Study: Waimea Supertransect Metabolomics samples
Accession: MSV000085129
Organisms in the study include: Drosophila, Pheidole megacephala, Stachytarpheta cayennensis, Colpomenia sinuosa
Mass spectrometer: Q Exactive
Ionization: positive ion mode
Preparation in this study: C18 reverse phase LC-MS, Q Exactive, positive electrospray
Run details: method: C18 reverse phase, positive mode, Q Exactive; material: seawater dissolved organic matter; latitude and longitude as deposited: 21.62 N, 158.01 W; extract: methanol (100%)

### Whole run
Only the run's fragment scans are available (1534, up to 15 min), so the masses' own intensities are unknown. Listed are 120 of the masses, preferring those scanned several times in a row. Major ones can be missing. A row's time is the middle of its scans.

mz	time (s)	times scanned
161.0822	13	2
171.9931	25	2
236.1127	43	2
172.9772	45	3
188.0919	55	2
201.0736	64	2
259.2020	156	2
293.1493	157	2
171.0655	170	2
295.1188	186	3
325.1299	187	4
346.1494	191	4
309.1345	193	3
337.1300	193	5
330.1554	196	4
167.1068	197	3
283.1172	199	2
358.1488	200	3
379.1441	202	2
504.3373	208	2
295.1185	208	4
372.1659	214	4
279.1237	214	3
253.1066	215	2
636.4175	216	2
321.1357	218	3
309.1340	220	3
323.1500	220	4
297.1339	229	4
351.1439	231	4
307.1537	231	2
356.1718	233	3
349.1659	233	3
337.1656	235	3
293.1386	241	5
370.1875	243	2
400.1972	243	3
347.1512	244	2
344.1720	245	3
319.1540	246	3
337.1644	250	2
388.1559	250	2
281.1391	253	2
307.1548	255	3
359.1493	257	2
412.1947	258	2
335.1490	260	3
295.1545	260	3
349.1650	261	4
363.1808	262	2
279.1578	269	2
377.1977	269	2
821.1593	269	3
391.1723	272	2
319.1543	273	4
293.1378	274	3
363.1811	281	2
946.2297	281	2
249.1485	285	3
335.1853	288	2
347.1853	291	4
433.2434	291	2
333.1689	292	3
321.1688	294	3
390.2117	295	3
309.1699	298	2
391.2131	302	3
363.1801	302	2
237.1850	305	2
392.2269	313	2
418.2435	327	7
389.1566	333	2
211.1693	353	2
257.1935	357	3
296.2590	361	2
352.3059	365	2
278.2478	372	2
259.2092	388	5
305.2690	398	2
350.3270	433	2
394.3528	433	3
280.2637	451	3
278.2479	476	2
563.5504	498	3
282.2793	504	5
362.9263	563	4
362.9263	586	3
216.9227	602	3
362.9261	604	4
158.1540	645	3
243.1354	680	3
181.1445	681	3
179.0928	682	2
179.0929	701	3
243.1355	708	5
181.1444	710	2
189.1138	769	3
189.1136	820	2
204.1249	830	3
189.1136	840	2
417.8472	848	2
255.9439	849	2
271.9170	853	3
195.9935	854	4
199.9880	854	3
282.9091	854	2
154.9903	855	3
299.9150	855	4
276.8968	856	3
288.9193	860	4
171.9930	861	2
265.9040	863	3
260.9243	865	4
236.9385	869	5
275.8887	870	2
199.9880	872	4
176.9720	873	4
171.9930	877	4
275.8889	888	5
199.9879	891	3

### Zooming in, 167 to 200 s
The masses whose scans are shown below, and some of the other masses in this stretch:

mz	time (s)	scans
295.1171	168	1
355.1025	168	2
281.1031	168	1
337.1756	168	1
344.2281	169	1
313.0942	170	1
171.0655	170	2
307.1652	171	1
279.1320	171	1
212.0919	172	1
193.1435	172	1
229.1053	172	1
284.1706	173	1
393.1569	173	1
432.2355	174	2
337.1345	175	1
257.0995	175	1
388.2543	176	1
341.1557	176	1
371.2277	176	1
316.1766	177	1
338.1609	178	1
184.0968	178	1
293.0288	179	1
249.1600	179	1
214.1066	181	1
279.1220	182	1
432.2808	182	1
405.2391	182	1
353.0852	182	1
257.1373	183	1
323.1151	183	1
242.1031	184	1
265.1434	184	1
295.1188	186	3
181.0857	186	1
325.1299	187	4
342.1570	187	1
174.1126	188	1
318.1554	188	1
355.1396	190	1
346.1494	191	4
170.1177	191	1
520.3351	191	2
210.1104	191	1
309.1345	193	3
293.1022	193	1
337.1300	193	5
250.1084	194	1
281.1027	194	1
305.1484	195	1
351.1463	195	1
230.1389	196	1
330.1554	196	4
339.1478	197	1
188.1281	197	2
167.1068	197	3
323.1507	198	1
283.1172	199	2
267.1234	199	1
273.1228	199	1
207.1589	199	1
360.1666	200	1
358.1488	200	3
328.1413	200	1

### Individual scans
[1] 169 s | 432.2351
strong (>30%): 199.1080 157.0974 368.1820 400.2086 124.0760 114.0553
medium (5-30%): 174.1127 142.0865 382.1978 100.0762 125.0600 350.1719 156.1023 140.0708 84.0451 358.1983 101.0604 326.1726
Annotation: By mass alone: 124.0760 C7H10NO+, 114.0553 C5H8NO2+, 101.0604 C5H9O2+, 100.0762 C5H10NO+, 84.0451 C4H6NO+.

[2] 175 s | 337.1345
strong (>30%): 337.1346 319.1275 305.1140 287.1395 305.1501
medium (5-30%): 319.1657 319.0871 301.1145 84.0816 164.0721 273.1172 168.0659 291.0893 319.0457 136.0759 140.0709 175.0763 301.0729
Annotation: Losses from the precursor: 2 H2O to 301.1145. By mass alone: 84.0816 C5H10N+.

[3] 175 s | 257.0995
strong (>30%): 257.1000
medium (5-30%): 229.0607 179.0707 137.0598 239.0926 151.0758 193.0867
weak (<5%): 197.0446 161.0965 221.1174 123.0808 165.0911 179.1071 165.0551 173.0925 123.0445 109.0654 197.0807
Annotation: Ion formula probably C10H18NaO6+. Another ion of the same compound would help confirm this.
Peaks:
m/z 109.0654 C7H9O+
m/z 123.0445 C7H7O2+
m/z 123.0808 C8H11O+
m/z 137.0598 C8H9O2+
m/z 151.0758 C9H11O2+
m/z 165.0551 C9H9O3+
m/z 165.0911 C10H13O2+
m/z 179.0707 C10H11O3+
m/z 197.0807 C10H13O4+
m/z 257.1000 precursor

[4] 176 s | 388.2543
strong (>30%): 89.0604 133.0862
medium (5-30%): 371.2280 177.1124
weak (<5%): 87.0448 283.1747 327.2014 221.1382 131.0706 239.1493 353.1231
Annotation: C16H34O9, seen as [M+NH4]+; assigned to Octaethylene glycol, OCCOCCOCCOCCOCCOCCOCCOCCO. Class: Organooxygen compounds.
Structure candidates for C16H34O9 [M+NH4]+, most likely first:
Octaethylene glycol, OCCOCCOCCOCCOCCOCCOCCOCCO, p=0.91
none of these, p=0.09
Peaks:
m/z 87.0448 C4H7O2+
m/z 89.0604 C4H9O2+ (piece *CCOCCO)
m/z 133.0862 C6H13O3+ (piece *CCOCCOCCO)
m/z 177.1124 C8H17O4+ (piece *CCOCCOCCOCCO)
m/z 371.2280 C16H35O9+ (NH3 lost)

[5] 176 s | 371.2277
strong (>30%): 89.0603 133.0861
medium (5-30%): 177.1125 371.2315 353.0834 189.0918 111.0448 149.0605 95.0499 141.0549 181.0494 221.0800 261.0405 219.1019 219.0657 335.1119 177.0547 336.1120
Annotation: Appears at about the same time as scan 4, and together they fit one molecule, C16H34O9, as [M+NH4]+ there and [M+H]+ here. That would make the ion C16H35O9+.
Peaks:
m/z 89.0603 C4H9O2+
m/z 95.0499 C6H7O+
m/z 111.0448 C6H7O2+
m/z 133.0861 C6H13O3+
m/z 141.0549 C7H9O3+
m/z 149.0605 C9H9O2+
m/z 177.0547 C10H9O3+
m/z 177.1125 C8H17O4+
m/z 181.0494 C9H9O4+
m/z 189.0918 C12H13O2+
m/z 371.2315 precursor

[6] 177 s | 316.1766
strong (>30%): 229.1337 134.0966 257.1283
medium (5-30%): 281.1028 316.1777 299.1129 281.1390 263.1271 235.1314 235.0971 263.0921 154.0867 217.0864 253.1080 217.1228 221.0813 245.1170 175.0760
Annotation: By mass alone: 154.0867 C8H12NO2+, 134.0966 C9H12N+.

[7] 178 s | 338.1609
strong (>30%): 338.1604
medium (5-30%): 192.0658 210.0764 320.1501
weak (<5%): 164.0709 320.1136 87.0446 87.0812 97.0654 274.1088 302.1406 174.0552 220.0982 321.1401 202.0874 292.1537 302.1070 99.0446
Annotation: Ion formula probably C17H24NO6+. A better scan would help confirm this.
Peaks:
m/z 87.0446 C4H7O2+
m/z 87.0812 C5H11O+
m/z 97.0654 C6H9O+
m/z 99.0446 C5H7O2+
m/z 164.0709 C9H10NO2+
m/z 174.0552 C10H8NO2+
m/z 192.0658 C10H10NO3+
m/z 202.0874 C12H12NO2+
m/z 210.0764 C10H12NO4+
m/z 220.0982 C12H14NO3+
m/z 274.1088 C15H16NO4+
m/z 302.1406 C17H20NO4+ (2 H2O lost)
m/z 320.1501 C17H22NO5+ (H2O lost)
m/z 338.1604 precursor

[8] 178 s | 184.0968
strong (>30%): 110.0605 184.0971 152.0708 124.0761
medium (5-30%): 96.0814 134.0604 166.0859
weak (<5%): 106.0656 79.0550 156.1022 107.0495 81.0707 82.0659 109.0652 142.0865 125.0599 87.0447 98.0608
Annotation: Ion C9H14NO3+, likely [M+H]+ of C9H13NO3; structure open.
Peaks:
m/z 79.0550 C6H7+
m/z 96.0814 C6H10N+ (C3H4O3 lost)
m/z 106.0656 C7H8N+ (C2H6O3 lost)
m/z 110.0605 C6H8NO+ (C3H6O2 lost)
m/z 124.0761 C7H10NO+ (C2H4O2 lost)
m/z 134.0604 C8H8NO+
m/z 152.0708 C8H10NO2+ (CH4O lost)
m/z 156.1022 C8H14NO2+ (CO lost)
m/z 184.0971 precursor

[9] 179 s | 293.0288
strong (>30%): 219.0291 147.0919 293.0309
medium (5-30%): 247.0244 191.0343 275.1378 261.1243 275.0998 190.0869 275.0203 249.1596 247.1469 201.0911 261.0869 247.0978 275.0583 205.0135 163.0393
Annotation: Ion C13H9O8+, likely [M+H]+ of C13H8O8; structure open.
Peaks:
m/z 163.0393 C9H7O3+
m/z 191.0343 C10H7O4+
m/z 219.0291 C11H7O5+ (C2H2O3 lost)
m/z 247.0244 C12H7O6+ (CH2O2 lost)
m/z 275.0203 C13H7O7+ (H2O lost)
m/z 293.0309 precursor

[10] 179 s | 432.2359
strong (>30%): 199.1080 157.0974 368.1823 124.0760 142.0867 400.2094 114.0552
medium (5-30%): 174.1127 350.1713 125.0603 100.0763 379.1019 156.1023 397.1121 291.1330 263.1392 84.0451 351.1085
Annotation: By mass alone: 142.0867 C7H12NO2+, 125.0603 C7H9O2+, 124.0760 C7H10NO+, 114.0552 C5H8NO2+, 100.0763 C5H10NO+, 84.0451 C4H6NO+.

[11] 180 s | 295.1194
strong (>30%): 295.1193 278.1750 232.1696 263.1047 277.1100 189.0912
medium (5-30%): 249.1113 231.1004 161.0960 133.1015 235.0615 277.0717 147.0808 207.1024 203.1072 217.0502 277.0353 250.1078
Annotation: Ion formula probably C15H19O6+.

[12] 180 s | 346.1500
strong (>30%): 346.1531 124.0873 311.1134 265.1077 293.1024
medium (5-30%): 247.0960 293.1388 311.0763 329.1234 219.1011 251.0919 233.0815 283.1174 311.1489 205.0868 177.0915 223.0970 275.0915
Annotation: Ion C15H24NO8+, likely [M+NH4]+ of C15H20O8; structure open.
Peaks:
m/z 177.0915 C11H13O2+
m/z 205.0868 C12H13O3+
m/z 223.0970 C12H15O4+
m/z 233.0815 C13H13O4+
m/z 251.0919 C13H15O5+
m/z 265.1077 C14H17O5+
m/z 275.0915 C15H15O5+
m/z 293.1024 C15H17O6+ (2 H2O + NH3 lost)
m/z 311.1134 C15H19O7+ (H2O + NH3 lost)
m/z 329.1234 C15H21O8+ (NH3 lost)
m/z 346.1531 precursor

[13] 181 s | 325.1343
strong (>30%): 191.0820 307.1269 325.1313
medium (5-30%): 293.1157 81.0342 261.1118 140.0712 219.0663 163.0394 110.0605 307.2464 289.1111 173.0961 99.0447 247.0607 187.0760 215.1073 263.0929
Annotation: Reads as calcium adduct ion (CaC10H27N3O4S+).

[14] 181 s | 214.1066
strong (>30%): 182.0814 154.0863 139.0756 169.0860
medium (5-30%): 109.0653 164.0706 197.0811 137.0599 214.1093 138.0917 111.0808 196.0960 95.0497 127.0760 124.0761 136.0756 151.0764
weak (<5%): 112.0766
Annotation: Composition C10H16NO4+; not identified further.
Peaks:
m/z 95.0497 C6H7O+
m/z 109.0653 C7H9O+
m/z 111.0808 C7H11O+
m/z 112.0766 C6H10NO+
m/z 124.0761 C7H10NO+ (C3H6O3 lost)
m/z 127.0760 C7H11O2+ (C3H5NO2 lost)
m/z 136.0756 C8H10NO+ (C2H6O3 lost)
m/z 137.0599 C8H9O2+ (C2H7NO2 lost)
m/z 138.0917 C8H12NO+ (C2H4O3 lost)
m/z 139.0756 C8H11O2+ (C2H5NO2 lost)
m/z 151.0764 C9H11O2+ (CH5NO2 lost)
m/z 154.0863 C8H12NO2+ (C2H4O2 lost)
m/z 164.0706 C9H10NO2+
m/z 169.0860 C9H13O3+ (CH3NO lost)
m/z 182.0814 C9H12NO3+ (CH4O lost)
m/z 197.0811 C10H13O4+ (NH3 lost)
m/z 214.1093 precursor

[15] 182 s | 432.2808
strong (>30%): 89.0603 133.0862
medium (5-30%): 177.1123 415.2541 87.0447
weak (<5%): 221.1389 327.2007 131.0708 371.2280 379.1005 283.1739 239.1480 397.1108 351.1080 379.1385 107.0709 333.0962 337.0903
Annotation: Likely Nonaethylene glycol, OCCOCCOCCOCCOCCOCCOCCOCCOCCO (C18H38O10, [M+NH4]+). Class: Organooxygen compounds.
Structure candidates for C18H38O10 [M+NH4]+, most likely first:
Nonaethylene glycol, OCCOCCOCCOCCOCCOCCOCCOCCOCCO, p=0.88
none of these, p=0.12
Peaks:
m/z 87.0447 C4H7O2+
m/z 89.0603 C4H9O2+ (piece *CCOCCO)
m/z 133.0862 C6H13O3+ (piece *CCOCCOCCO)
m/z 177.1123 C8H17O4+ (piece *CCOCCOCCOCCO)
m/z 415.2541 C18H39O10+ (NH3 lost)

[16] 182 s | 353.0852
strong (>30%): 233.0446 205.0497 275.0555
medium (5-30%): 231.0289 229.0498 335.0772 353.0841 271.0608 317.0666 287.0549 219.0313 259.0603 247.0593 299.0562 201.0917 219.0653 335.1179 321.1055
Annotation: Ion C16H17O9+, likely [M+H]+ of C16H16O9; structure open.
Peaks:
m/z 201.0917 C13H13O2+
m/z 205.0497 C11H9O4+
m/z 219.0653 C12H11O4+
m/z 229.0498 C13H9O4+
m/z 231.0289 C12H7O5+
m/z 233.0446 C12H9O5+
m/z 259.0603 C14H11O5+ (C2H6O4 lost)
m/z 271.0608 C15H11O5+
m/z 275.0555 C14H11O6+ (C2H6O3 lost)
m/z 299.0562 C16H11O6+ (3 H2O lost)
m/z 317.0666 C16H13O7+ (2 H2O lost)
m/z 335.0772 C16H15O8+ (H2O lost)

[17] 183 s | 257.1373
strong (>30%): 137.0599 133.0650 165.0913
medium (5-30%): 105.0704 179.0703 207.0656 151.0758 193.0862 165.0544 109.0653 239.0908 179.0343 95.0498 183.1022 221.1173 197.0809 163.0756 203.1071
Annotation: Ion C13H21O5+, likely [M+H]+ of C13H20O5; structure open.
Peaks:
m/z 95.0498 C6H7O+
m/z 105.0704 C8H9+
m/z 109.0653 C7H9O+
m/z 133.0650 C9H9O+
m/z 137.0599 C8H9O2+
m/z 151.0758 C9H11O2+
m/z 163.0756 C10H11O2+
m/z 165.0913 C10H13O2+ (C3H8O3 lost)
m/z 179.0703 C10H11O3+
m/z 183.1022 C10H15O3+ (C3H6O2 lost)
m/z 193.0862 C11H13O3+
m/z 197.0809 C10H13O4+ (C3H8O lost)
m/z 203.1071 C13H15O2+ (3 H2O lost)
m/z 221.1173 C13H17O3+ (2 H2O lost)

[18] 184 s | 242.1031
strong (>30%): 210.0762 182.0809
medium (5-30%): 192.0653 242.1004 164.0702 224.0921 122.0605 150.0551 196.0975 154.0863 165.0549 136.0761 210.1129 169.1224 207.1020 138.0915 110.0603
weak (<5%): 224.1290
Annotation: Ion C11H16NO5+, likely [M+H]+ of C11H15NO5; structure open.
Peaks:
m/z 110.0603 C6H8NO+
m/z 122.0605 C7H8NO+
m/z 136.0761 C8H10NO+
m/z 138.0915 C8H12NO+
m/z 150.0551 C8H8NO2+ (C3H8O3 lost)
m/z 154.0863 C8H12NO2+ (C3H4O3 lost)
m/z 165.0549 C9H9O3+ (C2H7NO2 lost)
m/z 196.0975 C10H14NO3+ (CH2O2 lost)
m/z 210.0762 C10H12NO4+ (CH4O lost)
m/z 224.0921 C11H14NO4+ (H2O lost)

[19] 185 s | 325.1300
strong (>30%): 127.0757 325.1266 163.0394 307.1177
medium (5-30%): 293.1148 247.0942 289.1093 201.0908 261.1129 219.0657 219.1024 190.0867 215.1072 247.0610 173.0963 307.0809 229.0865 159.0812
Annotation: Losses from the precursor: 2 H2O to 289.1093. By mass alone: 127.0757 C7H11O2+.

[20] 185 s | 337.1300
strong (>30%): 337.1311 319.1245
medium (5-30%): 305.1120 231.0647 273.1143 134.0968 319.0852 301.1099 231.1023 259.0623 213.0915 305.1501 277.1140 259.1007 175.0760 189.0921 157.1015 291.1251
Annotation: Ion formula probably C17H21O7+. A better scan would help confirm this.
Peaks:
m/z 157.1015 C12H13+
m/z 175.0760 C11H11O2+
m/z 189.0921 C12H13O2+
m/z 213.0915 C14H13O2+
m/z 231.1023 C14H15O3+
m/z 259.0623 C14H11O5+
m/z 273.1143 C16H17O4+ (CH2O2 + H2O lost)
m/z 291.1251 C16H19O5+ (CH2O2 lost)
m/z 337.1311 precursor

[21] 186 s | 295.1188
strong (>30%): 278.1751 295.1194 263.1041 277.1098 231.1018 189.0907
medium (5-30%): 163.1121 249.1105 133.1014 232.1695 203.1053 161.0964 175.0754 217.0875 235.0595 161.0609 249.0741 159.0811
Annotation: Ion formula probably C15H19O6+.
Peaks:
m/z 133.1014 C10H13+
m/z 159.0811 C11H11O+
m/z 161.0609 C10H9O2+
m/z 161.0964 C11H13O+
m/z 163.1121 C11H15O+
m/z 175.0754 C11H11O2+
m/z 217.0875 C13H13O3+ (C2H6O3 lost)
m/z 231.1018 C14H15O3+ (CH2O2 + H2O lost)
m/z 295.1194 precursor

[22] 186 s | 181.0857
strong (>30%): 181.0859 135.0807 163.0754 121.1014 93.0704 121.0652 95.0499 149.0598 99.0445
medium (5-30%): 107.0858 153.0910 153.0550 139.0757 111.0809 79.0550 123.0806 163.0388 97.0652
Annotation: Composition C10H13O3+; not identified further. Possibly formed in the source.
Peaks:
m/z 79.0550 C6H7+
m/z 93.0704 C7H9+ (C3H4O3 lost)
m/z 95.0499 C6H7O+ (C4H6O2 lost)
m/z 97.0652 C6H9O+ (C4H4O2 lost)
m/z 99.0445 C5H7O2+ (C5H6O lost)
m/z 107.0858 C8H11+ (C2H2O3 lost)
m/z 111.0809 C7H11O+ (C3H2O2 lost)
m/z 121.0652 C8H9O+ (C2H4O2 lost)
m/z 123.0806 C8H11O+ (C2H2O2 lost)
m/z 135.0807 C9H11O+ (CH2O2 lost)
m/z 139.0757 C8H11O2+ (C2H2O lost)
m/z 149.0598 C9H9O2+ (CH4O lost)
m/z 153.0550 C8H9O3+ (C2H4 lost)
m/z 153.0910 C9H13O2+ (CO lost)
m/z 163.0754 C10H11O2+ (H2O lost)
m/z 181.0859 precursor

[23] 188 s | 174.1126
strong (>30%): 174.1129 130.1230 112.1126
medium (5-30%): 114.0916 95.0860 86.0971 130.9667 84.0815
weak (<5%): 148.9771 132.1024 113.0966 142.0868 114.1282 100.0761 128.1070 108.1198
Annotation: Composition C8H16NO3+; not identified further. Possibly formed in the source.
Peaks:
m/z 84.0815 C5H10N+ (C3H6O3 lost)
m/z 86.0971 C5H12N+ (C3H4O3 lost)
m/z 95.0860 C7H11+ (CH5NO3 lost)
m/z 112.1126 C7H14N+ (CH2O3 lost)
m/z 114.0916 C6H12NO+ (C2H4O2 lost)
m/z 130.1230 C7H16NO+ (CO2 lost)
m/z 132.1024 C6H14NO2+ (C2H2O lost)
m/z 174.1129 precursor

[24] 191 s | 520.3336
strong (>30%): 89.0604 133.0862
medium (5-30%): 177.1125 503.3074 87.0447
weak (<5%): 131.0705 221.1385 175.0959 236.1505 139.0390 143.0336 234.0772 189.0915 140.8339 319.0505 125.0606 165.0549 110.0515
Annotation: undecaethylene glycol, C22H46O12, [M+NH4]+, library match (level 2). SMILES OCCOCCOCCOCCOCCOCCOCCOCCOCCOCCOCCO.
Peaks:
m/z 87.0447 C4H7O2+
m/z 89.0604 C4H9O2+ (piece *CCOCCO)
m/z 131.0705 C6H11O3+
m/z 133.0862 C6H13O3+ (piece *CCOCCOCCO)
m/z 177.1125 C8H17O4+ (piece *CCOCCOCCOCCO)
m/z 221.1385 C10H21O5+ (piece *CCOCCOCCOCCOCCO)
m/z 503.3074 C22H47O12+ (NH3 lost)

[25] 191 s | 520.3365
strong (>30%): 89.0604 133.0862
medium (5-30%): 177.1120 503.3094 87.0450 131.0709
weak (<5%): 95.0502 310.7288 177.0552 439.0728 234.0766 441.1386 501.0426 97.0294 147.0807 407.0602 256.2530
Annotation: By mass alone: 131.0709 C6H11O3+, 89.0604 C4H9O2+, 87.0450 C4H7O2+. Formula candidates: C28H46N3O6+, score 0.31.

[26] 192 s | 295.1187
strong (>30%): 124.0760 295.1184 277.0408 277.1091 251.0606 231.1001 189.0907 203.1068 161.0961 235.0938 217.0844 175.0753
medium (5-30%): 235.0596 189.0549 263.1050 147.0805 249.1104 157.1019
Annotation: Reads as calcium adduct ion (CaC12H24O4Na+).

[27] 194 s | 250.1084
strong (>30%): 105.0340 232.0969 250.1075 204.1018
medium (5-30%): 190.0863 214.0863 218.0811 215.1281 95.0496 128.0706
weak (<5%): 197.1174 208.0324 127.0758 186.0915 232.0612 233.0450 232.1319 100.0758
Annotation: Ion formula probably C13H16NO4+.
Peaks:
m/z 95.0496 C6H7O+
m/z 105.0340 C7H5O+
m/z 128.0706 C6H10NO2+
m/z 190.0863 C11H12NO2+ (C2H4O2 lost)
m/z 214.0863 C13H12NO2+ (2 H2O lost)
m/z 232.0969 C13H14NO3+ (H2O lost)
m/z 250.1075 precursor

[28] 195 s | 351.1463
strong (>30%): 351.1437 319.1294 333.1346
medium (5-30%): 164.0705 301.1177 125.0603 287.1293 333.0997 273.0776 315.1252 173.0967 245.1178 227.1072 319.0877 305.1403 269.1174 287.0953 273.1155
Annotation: By mass alone: 125.0603 C7H9O2+.

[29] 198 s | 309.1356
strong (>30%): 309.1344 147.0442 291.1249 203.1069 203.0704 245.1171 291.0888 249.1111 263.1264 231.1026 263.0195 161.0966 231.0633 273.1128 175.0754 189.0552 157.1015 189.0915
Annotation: Reads as calcium adduct ion (CaC13H26O4Na+).

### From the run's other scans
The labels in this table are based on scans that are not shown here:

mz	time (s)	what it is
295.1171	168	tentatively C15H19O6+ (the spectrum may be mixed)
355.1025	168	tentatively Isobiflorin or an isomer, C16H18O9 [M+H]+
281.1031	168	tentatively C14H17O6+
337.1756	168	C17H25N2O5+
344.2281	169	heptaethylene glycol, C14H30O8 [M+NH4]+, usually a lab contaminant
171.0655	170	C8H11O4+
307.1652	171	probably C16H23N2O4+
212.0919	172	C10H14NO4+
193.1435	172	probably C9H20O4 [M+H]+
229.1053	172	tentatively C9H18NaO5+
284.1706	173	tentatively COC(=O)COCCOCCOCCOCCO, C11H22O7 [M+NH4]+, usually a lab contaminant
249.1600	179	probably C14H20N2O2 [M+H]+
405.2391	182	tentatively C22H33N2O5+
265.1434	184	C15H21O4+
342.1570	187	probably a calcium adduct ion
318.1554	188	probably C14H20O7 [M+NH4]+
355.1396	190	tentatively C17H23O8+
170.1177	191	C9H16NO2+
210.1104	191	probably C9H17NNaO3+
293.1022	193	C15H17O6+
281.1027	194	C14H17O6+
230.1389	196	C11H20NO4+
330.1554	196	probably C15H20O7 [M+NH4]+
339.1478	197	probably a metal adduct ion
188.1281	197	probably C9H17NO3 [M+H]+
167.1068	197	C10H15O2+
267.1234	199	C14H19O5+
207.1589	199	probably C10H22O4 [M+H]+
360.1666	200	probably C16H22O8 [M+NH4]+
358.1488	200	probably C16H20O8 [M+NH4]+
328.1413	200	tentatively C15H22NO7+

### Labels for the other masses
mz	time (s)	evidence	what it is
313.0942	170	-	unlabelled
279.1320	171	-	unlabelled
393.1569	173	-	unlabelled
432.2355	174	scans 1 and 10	unlabelled
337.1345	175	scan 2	unlabelled
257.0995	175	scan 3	tentatively C10H18NaO6+
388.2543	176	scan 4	Octaethylene glycol, C16H34O9 [M+NH4]+, usually a lab contaminant
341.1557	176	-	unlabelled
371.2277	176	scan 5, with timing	probably [M+H]+ of the molecule that gives 388.2543 (Octaethylene glycol), usually a lab contaminant
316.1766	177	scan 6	unlabelled
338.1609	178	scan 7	tentatively C17H24NO6+
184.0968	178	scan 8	probably C9H13NO3 [M+H]+
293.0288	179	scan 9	probably C13H8O8 [M+H]+
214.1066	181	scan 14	C10H16NO4+
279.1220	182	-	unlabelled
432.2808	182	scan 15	likely Nonaethylene glycol, C18H38O10 [M+NH4]+, usually a lab contaminant
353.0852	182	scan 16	probably C16H16O9 [M+H]+
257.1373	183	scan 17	probably C13H20O5 [M+H]+
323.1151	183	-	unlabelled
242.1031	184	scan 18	probably C11H15NO5 [M+H]+
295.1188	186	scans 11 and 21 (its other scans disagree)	tentatively C15H19O6+
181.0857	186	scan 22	C10H13O3+
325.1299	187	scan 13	probably a calcium adduct ion
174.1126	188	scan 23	C8H16NO3+
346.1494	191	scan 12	probably C15H20O8 [M+NH4]+
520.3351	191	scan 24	putatively undecaethylene glycol, C22H46O12 [M+NH4]+, usually a lab contaminant
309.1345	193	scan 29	probably a calcium adduct ion
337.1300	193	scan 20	tentatively C17H21O7+
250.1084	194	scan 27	tentatively C13H16NO4+
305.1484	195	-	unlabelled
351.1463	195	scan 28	unlabelled
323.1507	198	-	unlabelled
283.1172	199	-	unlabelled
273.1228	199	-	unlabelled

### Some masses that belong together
- At 176 s, 2 masses probably come from one molecule, Octaethylene glycol (C16H34O9), usually a lab contaminant: 388.2543 [M+NH4]+ and 371.2277 [M+H]+.